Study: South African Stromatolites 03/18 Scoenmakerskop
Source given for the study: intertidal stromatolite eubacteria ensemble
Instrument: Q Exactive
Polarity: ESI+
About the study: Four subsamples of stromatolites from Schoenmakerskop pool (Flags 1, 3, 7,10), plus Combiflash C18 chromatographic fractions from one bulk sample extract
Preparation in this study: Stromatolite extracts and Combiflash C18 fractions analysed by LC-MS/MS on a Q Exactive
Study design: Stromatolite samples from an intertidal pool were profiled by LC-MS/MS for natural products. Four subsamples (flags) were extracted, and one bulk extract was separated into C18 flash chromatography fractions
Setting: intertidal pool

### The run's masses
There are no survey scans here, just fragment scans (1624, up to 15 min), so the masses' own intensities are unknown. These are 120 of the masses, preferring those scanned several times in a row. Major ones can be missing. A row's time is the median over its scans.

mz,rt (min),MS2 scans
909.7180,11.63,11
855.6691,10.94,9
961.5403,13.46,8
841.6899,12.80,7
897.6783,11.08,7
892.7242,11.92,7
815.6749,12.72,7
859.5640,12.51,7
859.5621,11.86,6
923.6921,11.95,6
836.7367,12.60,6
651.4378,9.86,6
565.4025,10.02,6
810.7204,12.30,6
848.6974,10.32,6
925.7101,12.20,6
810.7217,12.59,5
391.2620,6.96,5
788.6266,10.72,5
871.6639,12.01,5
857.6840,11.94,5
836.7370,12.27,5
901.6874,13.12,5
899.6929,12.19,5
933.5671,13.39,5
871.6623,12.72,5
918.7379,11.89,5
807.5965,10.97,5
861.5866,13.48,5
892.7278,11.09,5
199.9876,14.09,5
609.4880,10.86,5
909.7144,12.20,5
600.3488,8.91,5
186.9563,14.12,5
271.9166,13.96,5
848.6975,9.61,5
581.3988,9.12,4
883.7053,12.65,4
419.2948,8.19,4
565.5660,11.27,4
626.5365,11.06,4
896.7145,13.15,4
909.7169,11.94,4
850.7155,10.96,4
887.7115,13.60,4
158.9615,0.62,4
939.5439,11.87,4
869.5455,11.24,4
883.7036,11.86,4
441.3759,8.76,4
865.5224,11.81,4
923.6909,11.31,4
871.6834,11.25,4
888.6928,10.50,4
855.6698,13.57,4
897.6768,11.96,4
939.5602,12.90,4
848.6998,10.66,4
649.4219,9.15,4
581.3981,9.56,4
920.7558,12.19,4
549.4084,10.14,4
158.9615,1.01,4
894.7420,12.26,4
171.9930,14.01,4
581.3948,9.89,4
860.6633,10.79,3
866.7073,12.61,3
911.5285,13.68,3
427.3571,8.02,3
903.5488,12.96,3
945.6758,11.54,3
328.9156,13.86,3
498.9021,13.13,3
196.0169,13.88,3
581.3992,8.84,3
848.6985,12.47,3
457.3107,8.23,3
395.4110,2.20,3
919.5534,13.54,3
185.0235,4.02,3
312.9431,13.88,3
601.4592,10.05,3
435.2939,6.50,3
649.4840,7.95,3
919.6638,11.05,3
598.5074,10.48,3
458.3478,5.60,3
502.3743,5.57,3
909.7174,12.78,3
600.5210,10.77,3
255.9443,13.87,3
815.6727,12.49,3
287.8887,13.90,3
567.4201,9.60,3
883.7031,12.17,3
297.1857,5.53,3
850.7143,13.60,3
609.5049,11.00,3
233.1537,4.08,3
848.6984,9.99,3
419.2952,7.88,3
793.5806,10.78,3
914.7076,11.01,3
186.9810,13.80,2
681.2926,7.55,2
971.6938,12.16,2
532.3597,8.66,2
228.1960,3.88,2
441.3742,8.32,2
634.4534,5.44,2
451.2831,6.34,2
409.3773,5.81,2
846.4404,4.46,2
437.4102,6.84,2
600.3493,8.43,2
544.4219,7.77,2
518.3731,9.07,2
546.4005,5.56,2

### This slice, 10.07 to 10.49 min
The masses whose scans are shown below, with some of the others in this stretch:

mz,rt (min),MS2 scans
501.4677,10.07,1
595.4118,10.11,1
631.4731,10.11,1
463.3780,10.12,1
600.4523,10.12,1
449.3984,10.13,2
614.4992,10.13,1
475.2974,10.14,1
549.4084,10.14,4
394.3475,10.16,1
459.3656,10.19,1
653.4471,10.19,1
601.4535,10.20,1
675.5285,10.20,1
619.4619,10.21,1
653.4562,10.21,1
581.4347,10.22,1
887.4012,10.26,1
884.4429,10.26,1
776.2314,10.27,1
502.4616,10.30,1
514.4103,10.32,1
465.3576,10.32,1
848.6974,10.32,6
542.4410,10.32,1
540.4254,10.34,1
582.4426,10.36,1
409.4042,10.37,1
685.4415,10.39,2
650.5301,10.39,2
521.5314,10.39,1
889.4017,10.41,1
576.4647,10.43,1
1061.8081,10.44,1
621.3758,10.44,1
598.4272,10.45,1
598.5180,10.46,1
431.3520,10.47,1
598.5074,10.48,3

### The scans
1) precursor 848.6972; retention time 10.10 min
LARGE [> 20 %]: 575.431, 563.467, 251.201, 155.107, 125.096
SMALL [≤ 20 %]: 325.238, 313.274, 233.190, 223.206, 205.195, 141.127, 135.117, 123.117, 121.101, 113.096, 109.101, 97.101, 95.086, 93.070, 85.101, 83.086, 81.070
Ion formula probably C51H94NO8+.
Assigned peaks:
- 81.070: C6H9+
- 83.086: C6H11+
- 85.101: C6H13+
- 93.070: C7H9+
- 95.086: C7H11+
- 97.101: C7H13+
- 109.101: C8H13+
- 113.096: C7H13O+
- 121.101: C9H13+
- 123.117: C9H15+
- 125.096: C8H13O+
- 135.117: C10H15+
- 141.127: C9H17O+
- 155.107: C9H15O2+
- 205.195: C15H25+
- 223.206: C15H27O+
- 233.190: C16H25O+
- 251.201: C16H27O2+
- 313.274: C19H37O3+
- 325.238: C19H33O4+
- 563.467: C35H63O5+
- 575.431: C35H59O6+

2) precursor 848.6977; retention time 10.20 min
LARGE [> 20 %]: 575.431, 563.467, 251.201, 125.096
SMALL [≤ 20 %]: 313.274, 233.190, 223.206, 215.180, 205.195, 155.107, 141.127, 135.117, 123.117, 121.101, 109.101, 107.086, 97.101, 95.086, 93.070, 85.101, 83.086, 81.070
Ion formula probably C51H94NO8+.
Assigned peaks:
- 81.070: C6H9+
- 83.086: C6H11+
- 85.101: C6H13+
- 93.070: C7H9+
- 95.086: C7H11+
- 97.101: C7H13+
- 107.086: C8H11+
- 109.101: C8H13+
- 121.101: C9H13+
- 123.117: C9H15+
- 125.096: C8H13O+
- 135.117: C10H15+
- 141.127: C9H17O+
- 155.107: C9H15O2+
- 205.195: C15H25+
- 215.180: C16H23+
- 223.206: C15H27O+
- 233.190: C16H25O+
- 251.201: C16H27O2+
- 313.274: C19H37O3+
- 563.467: C35H63O5+
- 575.431: C35H59O6+

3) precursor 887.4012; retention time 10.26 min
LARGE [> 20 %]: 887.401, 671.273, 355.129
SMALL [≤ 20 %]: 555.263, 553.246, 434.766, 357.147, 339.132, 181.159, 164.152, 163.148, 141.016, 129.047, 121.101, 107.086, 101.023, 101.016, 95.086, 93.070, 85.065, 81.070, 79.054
Low-mass fragments fit 163.148 C12H19+, 121.101 C9H13+, 107.086 C8H11+, 101.023 C4H5O3+, 95.086 C7H11+, 93.070 C7H9+, 85.065 C5H9O+, 81.070 C6H9+, 79.054 C6H7+. No confident formula. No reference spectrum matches.

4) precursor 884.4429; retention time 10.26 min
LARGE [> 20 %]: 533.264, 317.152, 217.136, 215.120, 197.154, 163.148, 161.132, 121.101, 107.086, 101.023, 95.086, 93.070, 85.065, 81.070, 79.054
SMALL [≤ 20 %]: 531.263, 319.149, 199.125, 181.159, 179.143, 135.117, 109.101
Low-mass fragments fit 163.148 C12H19+, 161.132 C12H17+, 135.117 C10H15+, 121.101 C9H13+, 109.101 C8H13+, 107.086 C8H11+, 101.023 C4H5O3+, 95.086 C7H11+, 93.070 C7H9+, 85.065 C5H9O+, 81.070 C6H9+, 79.054 C6H7+. No confident formula. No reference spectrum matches.

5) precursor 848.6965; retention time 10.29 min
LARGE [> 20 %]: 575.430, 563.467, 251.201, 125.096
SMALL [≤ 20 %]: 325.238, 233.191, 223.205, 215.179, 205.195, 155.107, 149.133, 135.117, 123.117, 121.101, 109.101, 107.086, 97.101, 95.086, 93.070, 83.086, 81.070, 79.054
Ion formula probably C51H94NO8+.
Assigned peaks:
- 81.070: C6H9+
- 83.086: C6H11+
- 93.070: C7H9+
- 95.086: C7H11+
- 97.101: C7H13+
- 107.086: C8H11+
- 109.101: C8H13+
- 121.101: C9H13+
- 123.117: C9H15+
- 125.096: C8H13O+
- 135.117: C10H15+
- 149.133: C11H17+
- 155.107: C9H15O2+
- 205.195: C15H25+
- 215.179: C16H23+
- 223.205: C15H27O+
- 233.191: C16H25O+
- 251.201: C16H27O2+
- 563.467: C35H63O5+
- 575.430: C35H59O6+

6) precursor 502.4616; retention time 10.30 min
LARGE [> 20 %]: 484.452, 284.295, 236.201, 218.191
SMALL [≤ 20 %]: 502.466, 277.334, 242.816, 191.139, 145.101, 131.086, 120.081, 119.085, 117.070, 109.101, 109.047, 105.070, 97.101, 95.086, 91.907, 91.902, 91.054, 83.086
C33H60NO2+ fits the precursor's mass; [M+H]+ of C33H59NO2. Structure not assigned.
Assigned peaks:
- 91.054: C7H7+
- 105.070: C8H9+
- 117.070: C9H9+
- 120.081: C8H10N+
- 131.086: C10H11+
- 218.191: C15H24N+
- 236.201: C15H26NO+
- 284.295: C18H38NO+
- 484.452: C33H58NO+ loss of H2O
- 502.466: precursor

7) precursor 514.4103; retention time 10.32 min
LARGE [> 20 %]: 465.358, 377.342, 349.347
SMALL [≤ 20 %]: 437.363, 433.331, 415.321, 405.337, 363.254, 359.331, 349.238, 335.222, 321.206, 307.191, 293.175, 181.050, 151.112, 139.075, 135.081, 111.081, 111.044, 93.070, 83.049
Ion formula probably C29H56NO6+. (p = 0.57).
Assigned peaks:
- 139.075: C8H11O2+
- 151.112: C10H15O+
- 349.347: C24H45O+ loss of C5H11NO5
- 377.342: C25H45O2+ loss of C4H11NO4
- 415.321: C27H43O3+
- 433.331: C27H45O4+
- 437.363: C27H49O4+ loss of C2H7NO2
- 465.358: C28H49O5+

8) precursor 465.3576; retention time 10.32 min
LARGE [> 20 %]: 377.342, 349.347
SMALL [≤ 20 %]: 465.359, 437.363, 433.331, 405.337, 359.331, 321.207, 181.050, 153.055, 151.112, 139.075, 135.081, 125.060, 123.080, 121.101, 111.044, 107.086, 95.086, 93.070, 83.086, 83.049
Formula only (level 4): ion C28H49O5+; adduct uncertain.
Assigned peaks:
- 83.049: C5H7O+
- 111.044: C6H7O2+
- 123.080: C8H11O+
- 135.081: C9H11O+
- 139.075: C8H11O2+
- 151.112: C10H15O+
- 349.347: C24H45O+ loss of C4H4O4
- 359.331: C25H43O+ loss of C3H6O4
- 377.342: C25H45O2+ loss of C3H4O3
- 433.331: C27H45O4+ loss of CH4O
- 437.363: C27H49O4+ loss of CO
- 465.359: precursor

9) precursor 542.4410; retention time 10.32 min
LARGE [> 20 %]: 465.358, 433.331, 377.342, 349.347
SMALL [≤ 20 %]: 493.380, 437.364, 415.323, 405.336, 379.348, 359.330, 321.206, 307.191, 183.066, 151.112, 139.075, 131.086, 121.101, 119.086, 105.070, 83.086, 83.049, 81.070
Low-mass fragments fit 151.112 C10H15O+, 83.049 C5H7O+. Formula candidates: C31H60NO6+ 0.29. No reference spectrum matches.

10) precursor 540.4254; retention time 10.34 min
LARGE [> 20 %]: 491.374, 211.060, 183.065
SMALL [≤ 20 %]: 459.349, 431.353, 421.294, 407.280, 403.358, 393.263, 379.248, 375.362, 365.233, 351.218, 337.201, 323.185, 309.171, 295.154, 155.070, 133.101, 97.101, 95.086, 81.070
Low-mass fragments fit 155.070 C8H11O3+, 133.101 C10H13+, 97.101 C7H13+, 95.086 C7H11+, 81.070 C6H9+. No confident formula. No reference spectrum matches.

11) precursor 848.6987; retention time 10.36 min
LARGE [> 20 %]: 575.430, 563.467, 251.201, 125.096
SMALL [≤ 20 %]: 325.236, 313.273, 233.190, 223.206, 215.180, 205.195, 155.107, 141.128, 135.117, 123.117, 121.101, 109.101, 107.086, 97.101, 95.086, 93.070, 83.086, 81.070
Ion formula probably C51H94NO8+.
Assigned peaks:
- 81.070: C6H9+
- 93.070: C7H9+
- 95.086: C7H11+
- 97.101: C7H13+
- 107.086: C8H11+
- 109.101: C8H13+
- 121.101: C9H13+
- 123.117: C9H15+
- 125.096: C8H13O+
- 135.117: C10H15+
- 141.128: C9H17O+
- 155.107: C9H15O2+
- 205.195: C15H25+
- 215.180: C16H23+
- 223.206: C15H27O+
- 233.190: C16H25O+
- 251.201: C16H27O2+
- 313.273: C19H37O3+
- 563.467: C35H63O5+
- 575.430: C35H59O6+

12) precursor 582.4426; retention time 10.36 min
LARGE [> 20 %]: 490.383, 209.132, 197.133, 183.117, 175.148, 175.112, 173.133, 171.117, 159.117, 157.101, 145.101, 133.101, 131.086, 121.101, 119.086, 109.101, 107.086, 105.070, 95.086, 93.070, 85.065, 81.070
Low-mass fragments fit 173.133 C13H17+, 171.117 C13H15+, 159.117 C12H15+, 157.101 C12H13+, 145.101 C11H13+, 133.101 C10H13+, 131.086 C10H11+, 121.101 C9H13+, 119.086 C9H11+, 109.101 C8H13+, 107.086 C8H11+, 105.070 C8H9+, 95.086 C7H11+, 93.070 C7H9+, 85.065 C5H9O+, 81.070 C6H9+. Formula candidates: C39H56N3O+ 0.40. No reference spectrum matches.

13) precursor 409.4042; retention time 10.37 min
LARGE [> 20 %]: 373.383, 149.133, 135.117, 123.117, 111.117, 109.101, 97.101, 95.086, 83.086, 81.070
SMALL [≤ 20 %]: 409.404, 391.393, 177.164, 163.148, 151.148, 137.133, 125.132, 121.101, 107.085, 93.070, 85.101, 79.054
C27H53O2+; most likely C27H52O2 as [M+H]+. No structure assigned. (p = 0.91).
Assigned peaks:
- 79.054: C6H7+
- 81.070: C6H9+
- 83.086: C6H11+
- 85.101: C6H13+
- 93.070: C7H9+
- 95.086: C7H11+
- 97.101: C7H13+
- 107.085: C8H11+
- 109.101: C8H13+
- 111.117: C8H15+
- 121.101: C9H13+
- 123.117: C9H15+
- 125.132: C9H17+
- 135.117: C10H15+
- 137.133: C10H17+
- 149.133: C11H17+
- 151.148: C11H19+
- 163.148: C12H19+
- 177.164: C13H21+
- 373.383: C27H49+ loss of 2 H2O
- 391.393: C27H51O+ loss of H2O
- 409.404: precursor

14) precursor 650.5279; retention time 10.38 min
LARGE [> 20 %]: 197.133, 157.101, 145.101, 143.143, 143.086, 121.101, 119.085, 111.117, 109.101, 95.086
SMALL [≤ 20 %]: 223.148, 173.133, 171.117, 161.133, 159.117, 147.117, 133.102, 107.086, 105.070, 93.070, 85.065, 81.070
Low-mass fragments fit 173.133 C13H17+, 171.117 C13H15+, 161.133 C12H17+, 159.117 C12H15+, 157.101 C12H13+, 147.117 C11H15+, 145.101 C11H13+, 143.143 C9H19O+, 143.086 C11H11+, 133.102 C10H13+, 121.101 C9H13+, 119.085 C9H11+, 111.117 C8H15+, 109.101 C8H13+, 107.086 C8H11+, 105.070 C8H9+, 95.086 C7H11+, 93.070 C7H9+, 85.065 C5H9O+, 81.070 C6H9+. Formula candidates: C39H73NO4P+ 0.24. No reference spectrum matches.

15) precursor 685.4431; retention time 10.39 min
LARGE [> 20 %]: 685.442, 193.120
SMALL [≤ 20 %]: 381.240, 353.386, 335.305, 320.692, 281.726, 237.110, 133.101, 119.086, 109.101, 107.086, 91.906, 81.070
Low-mass fragments fit 133.101 C10H13+, 119.086 C9H11+, 109.101 C8H13+, 107.086 C8H11+. No confident formula. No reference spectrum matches.

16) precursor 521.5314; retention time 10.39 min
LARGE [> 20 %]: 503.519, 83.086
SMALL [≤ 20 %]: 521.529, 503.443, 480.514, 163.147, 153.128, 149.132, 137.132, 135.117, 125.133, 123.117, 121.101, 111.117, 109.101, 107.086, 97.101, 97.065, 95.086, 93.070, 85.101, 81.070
Ion formula probably C35H69O2+. (p = 0.87).
Assigned peaks:
- 81.070: C6H9+
- 83.086: C6H11+
- 85.101: C6H13+
- 93.070: C7H9+
- 95.086: C7H11+
- 97.065: C6H9O+
- 97.101: C7H13+
- 107.086: C8H11+
- 109.101: C8H13+
- 111.117: C8H15+
- 121.101: C9H13+
- 123.117: C9H15+
- 135.117: C10H15+
- 149.132: C11H17+
- 153.128: C10H17O+
- 163.147: C12H19+
- 503.519: C35H67O+ loss of H2O
- 521.529: precursor

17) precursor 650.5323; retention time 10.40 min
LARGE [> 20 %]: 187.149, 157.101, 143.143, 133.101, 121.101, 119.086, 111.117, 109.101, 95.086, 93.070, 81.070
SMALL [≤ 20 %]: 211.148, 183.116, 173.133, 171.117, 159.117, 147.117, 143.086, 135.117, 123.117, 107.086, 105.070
Low-mass fragments fit 173.133 C13H17+, 171.117 C13H15+, 159.117 C12H15+, 157.101 C12H13+, 147.117 C11H15+, 143.143 C9H19O+, 143.086 C11H11+, 135.117 C10H15+, 133.101 C10H13+, 123.117 C9H15+, 121.101 C9H13+, 119.086 C9H11+, 111.117 C8H15+, 109.101 C8H13+, 107.086 C8H11+, 105.070 C8H9+, 95.086 C7H11+, 93.070 C7H9+, 81.070 C6H9+. No confident formula. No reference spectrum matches.

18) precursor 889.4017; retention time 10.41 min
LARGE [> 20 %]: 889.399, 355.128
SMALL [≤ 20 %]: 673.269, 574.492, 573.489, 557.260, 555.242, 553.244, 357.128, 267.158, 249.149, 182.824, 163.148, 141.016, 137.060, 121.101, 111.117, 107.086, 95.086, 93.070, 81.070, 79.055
Low-mass fragments fit 163.148 C12H19+, 121.101 C9H13+, 111.117 C8H15+, 107.086 C8H11+, 95.086 C7H11+, 93.070 C7H9+, 81.070 C6H9+, 79.055 C6H7+. No confident formula. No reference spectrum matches.

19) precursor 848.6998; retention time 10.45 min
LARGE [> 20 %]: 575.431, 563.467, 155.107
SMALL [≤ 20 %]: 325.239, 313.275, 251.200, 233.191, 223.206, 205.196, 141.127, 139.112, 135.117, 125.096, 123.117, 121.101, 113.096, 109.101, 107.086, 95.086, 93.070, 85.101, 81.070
Ion formula probably C51H94NO8+.
Assigned peaks:
- 81.070: C6H9+
- 85.101: C6H13+
- 93.070: C7H9+
- 95.086: C7H11+
- 107.086: C8H11+
- 109.101: C8H13+
- 113.096: C7H13O+
- 121.101: C9H13+
- 123.117: C9H15+
- 125.096: C8H13O+
- 135.117: C10H15+
- 139.112: C9H15O+
- 141.127: C9H17O+
- 155.107: C9H15O2+
- 205.196: C15H25+
- 223.206: C15H27O+
- 233.191: C16H25O+
- 251.200: C16H27O2+
- 313.275: C19H37O3+
- 563.467: C35H63O5+
- 575.431: C35H59O6+

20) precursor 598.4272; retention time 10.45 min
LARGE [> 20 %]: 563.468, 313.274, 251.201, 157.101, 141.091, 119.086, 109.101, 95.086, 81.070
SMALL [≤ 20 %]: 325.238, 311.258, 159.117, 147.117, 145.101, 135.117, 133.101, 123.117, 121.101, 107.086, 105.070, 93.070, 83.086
Low-mass fragments fit 159.117 C12H15+, 157.101 C12H13+, 147.117 C11H15+, 145.101 C11H13+, 141.091 C8H13O2+, 135.117 C10H15+, 133.101 C10H13+, 123.117 C9H15+, 121.101 C9H13+, 119.086 C9H11+, 109.101 C8H13+, 107.086 C8H11+, 105.070 C8H9+, 95.086 C7H11+, 93.070 C7H9+, 83.086 C6H11+, 81.070 C6H9+. No confident formula. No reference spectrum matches.

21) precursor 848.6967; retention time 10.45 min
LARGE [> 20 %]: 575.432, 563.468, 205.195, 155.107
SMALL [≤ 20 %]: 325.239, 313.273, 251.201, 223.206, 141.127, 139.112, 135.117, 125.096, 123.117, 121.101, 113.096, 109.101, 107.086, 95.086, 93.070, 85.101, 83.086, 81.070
Ion formula probably C51H94NO8+.
Assigned peaks:
- 81.070: C6H9+
- 83.086: C6H11+
- 85.101: C6H13+
- 93.070: C7H9+
- 95.086: C7H11+
- 107.086: C8H11+
- 109.101: C8H13+
- 113.096: C7H13O+
- 121.101: C9H13+
- 123.117: C9H15+
- 125.096: C8H13O+
- 135.117: C10H15+
- 139.112: C9H15O+
- 141.127: C9H17O+
- 155.107: C9H15O2+
- 205.195: C15H25+
- 223.206: C15H27O+
- 251.201: C16H27O2+
- 313.273: C19H37O3+
- 325.239: C19H33O4+
- 563.468: C35H63O5+
- 575.432: C35H59O6+

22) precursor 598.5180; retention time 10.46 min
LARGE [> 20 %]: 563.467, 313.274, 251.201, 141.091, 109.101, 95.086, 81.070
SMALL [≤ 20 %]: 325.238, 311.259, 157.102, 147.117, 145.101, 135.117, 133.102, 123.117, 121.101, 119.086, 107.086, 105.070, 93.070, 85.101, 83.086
Low-mass fragments fit 157.102 C12H13+, 147.117 C11H15+, 145.101 C11H13+, 141.091 C8H13O2+, 135.117 C10H15+, 133.102 C10H13+, 123.117 C9H15+, 121.101 C9H13+, 119.086 C9H11+, 109.101 C8H13+, 107.086 C8H11+, 105.070 C8H9+, 95.086 C7H11+, 93.070 C7H9+, 85.101 C6H13+, 83.086 C6H11+, 81.070 C6H9+. No confident formula. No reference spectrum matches.

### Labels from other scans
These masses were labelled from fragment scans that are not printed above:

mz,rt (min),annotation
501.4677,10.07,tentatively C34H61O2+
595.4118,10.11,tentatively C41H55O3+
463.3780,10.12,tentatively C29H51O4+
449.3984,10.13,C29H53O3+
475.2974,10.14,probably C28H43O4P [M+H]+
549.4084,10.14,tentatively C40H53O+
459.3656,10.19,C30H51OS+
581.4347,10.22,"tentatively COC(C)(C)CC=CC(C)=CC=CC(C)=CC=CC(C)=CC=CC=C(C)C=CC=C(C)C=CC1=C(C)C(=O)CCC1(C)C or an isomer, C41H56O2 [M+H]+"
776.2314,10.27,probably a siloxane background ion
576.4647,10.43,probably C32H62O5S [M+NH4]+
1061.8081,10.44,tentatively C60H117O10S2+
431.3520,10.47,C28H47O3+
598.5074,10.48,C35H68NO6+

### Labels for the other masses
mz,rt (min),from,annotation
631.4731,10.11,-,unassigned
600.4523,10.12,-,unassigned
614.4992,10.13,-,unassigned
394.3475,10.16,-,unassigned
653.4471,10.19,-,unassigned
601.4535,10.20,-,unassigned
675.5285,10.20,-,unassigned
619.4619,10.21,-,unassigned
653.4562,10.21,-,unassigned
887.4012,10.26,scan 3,unassigned
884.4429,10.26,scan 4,unassigned
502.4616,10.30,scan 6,probably C33H59NO2 [M+H]+
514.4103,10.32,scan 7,tentatively C29H56NO6+
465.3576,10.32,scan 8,C28H49O5+
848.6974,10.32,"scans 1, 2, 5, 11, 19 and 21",tentatively C51H94NO8+
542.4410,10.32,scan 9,unassigned
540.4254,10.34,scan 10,unassigned
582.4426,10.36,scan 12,unassigned
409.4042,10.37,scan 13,probably C27H52O2 [M+H]+
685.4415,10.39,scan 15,unassigned
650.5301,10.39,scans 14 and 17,unassigned
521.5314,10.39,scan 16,tentatively C35H69O2+
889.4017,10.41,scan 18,unassigned
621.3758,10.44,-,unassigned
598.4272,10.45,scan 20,unassigned
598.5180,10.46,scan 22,unassigned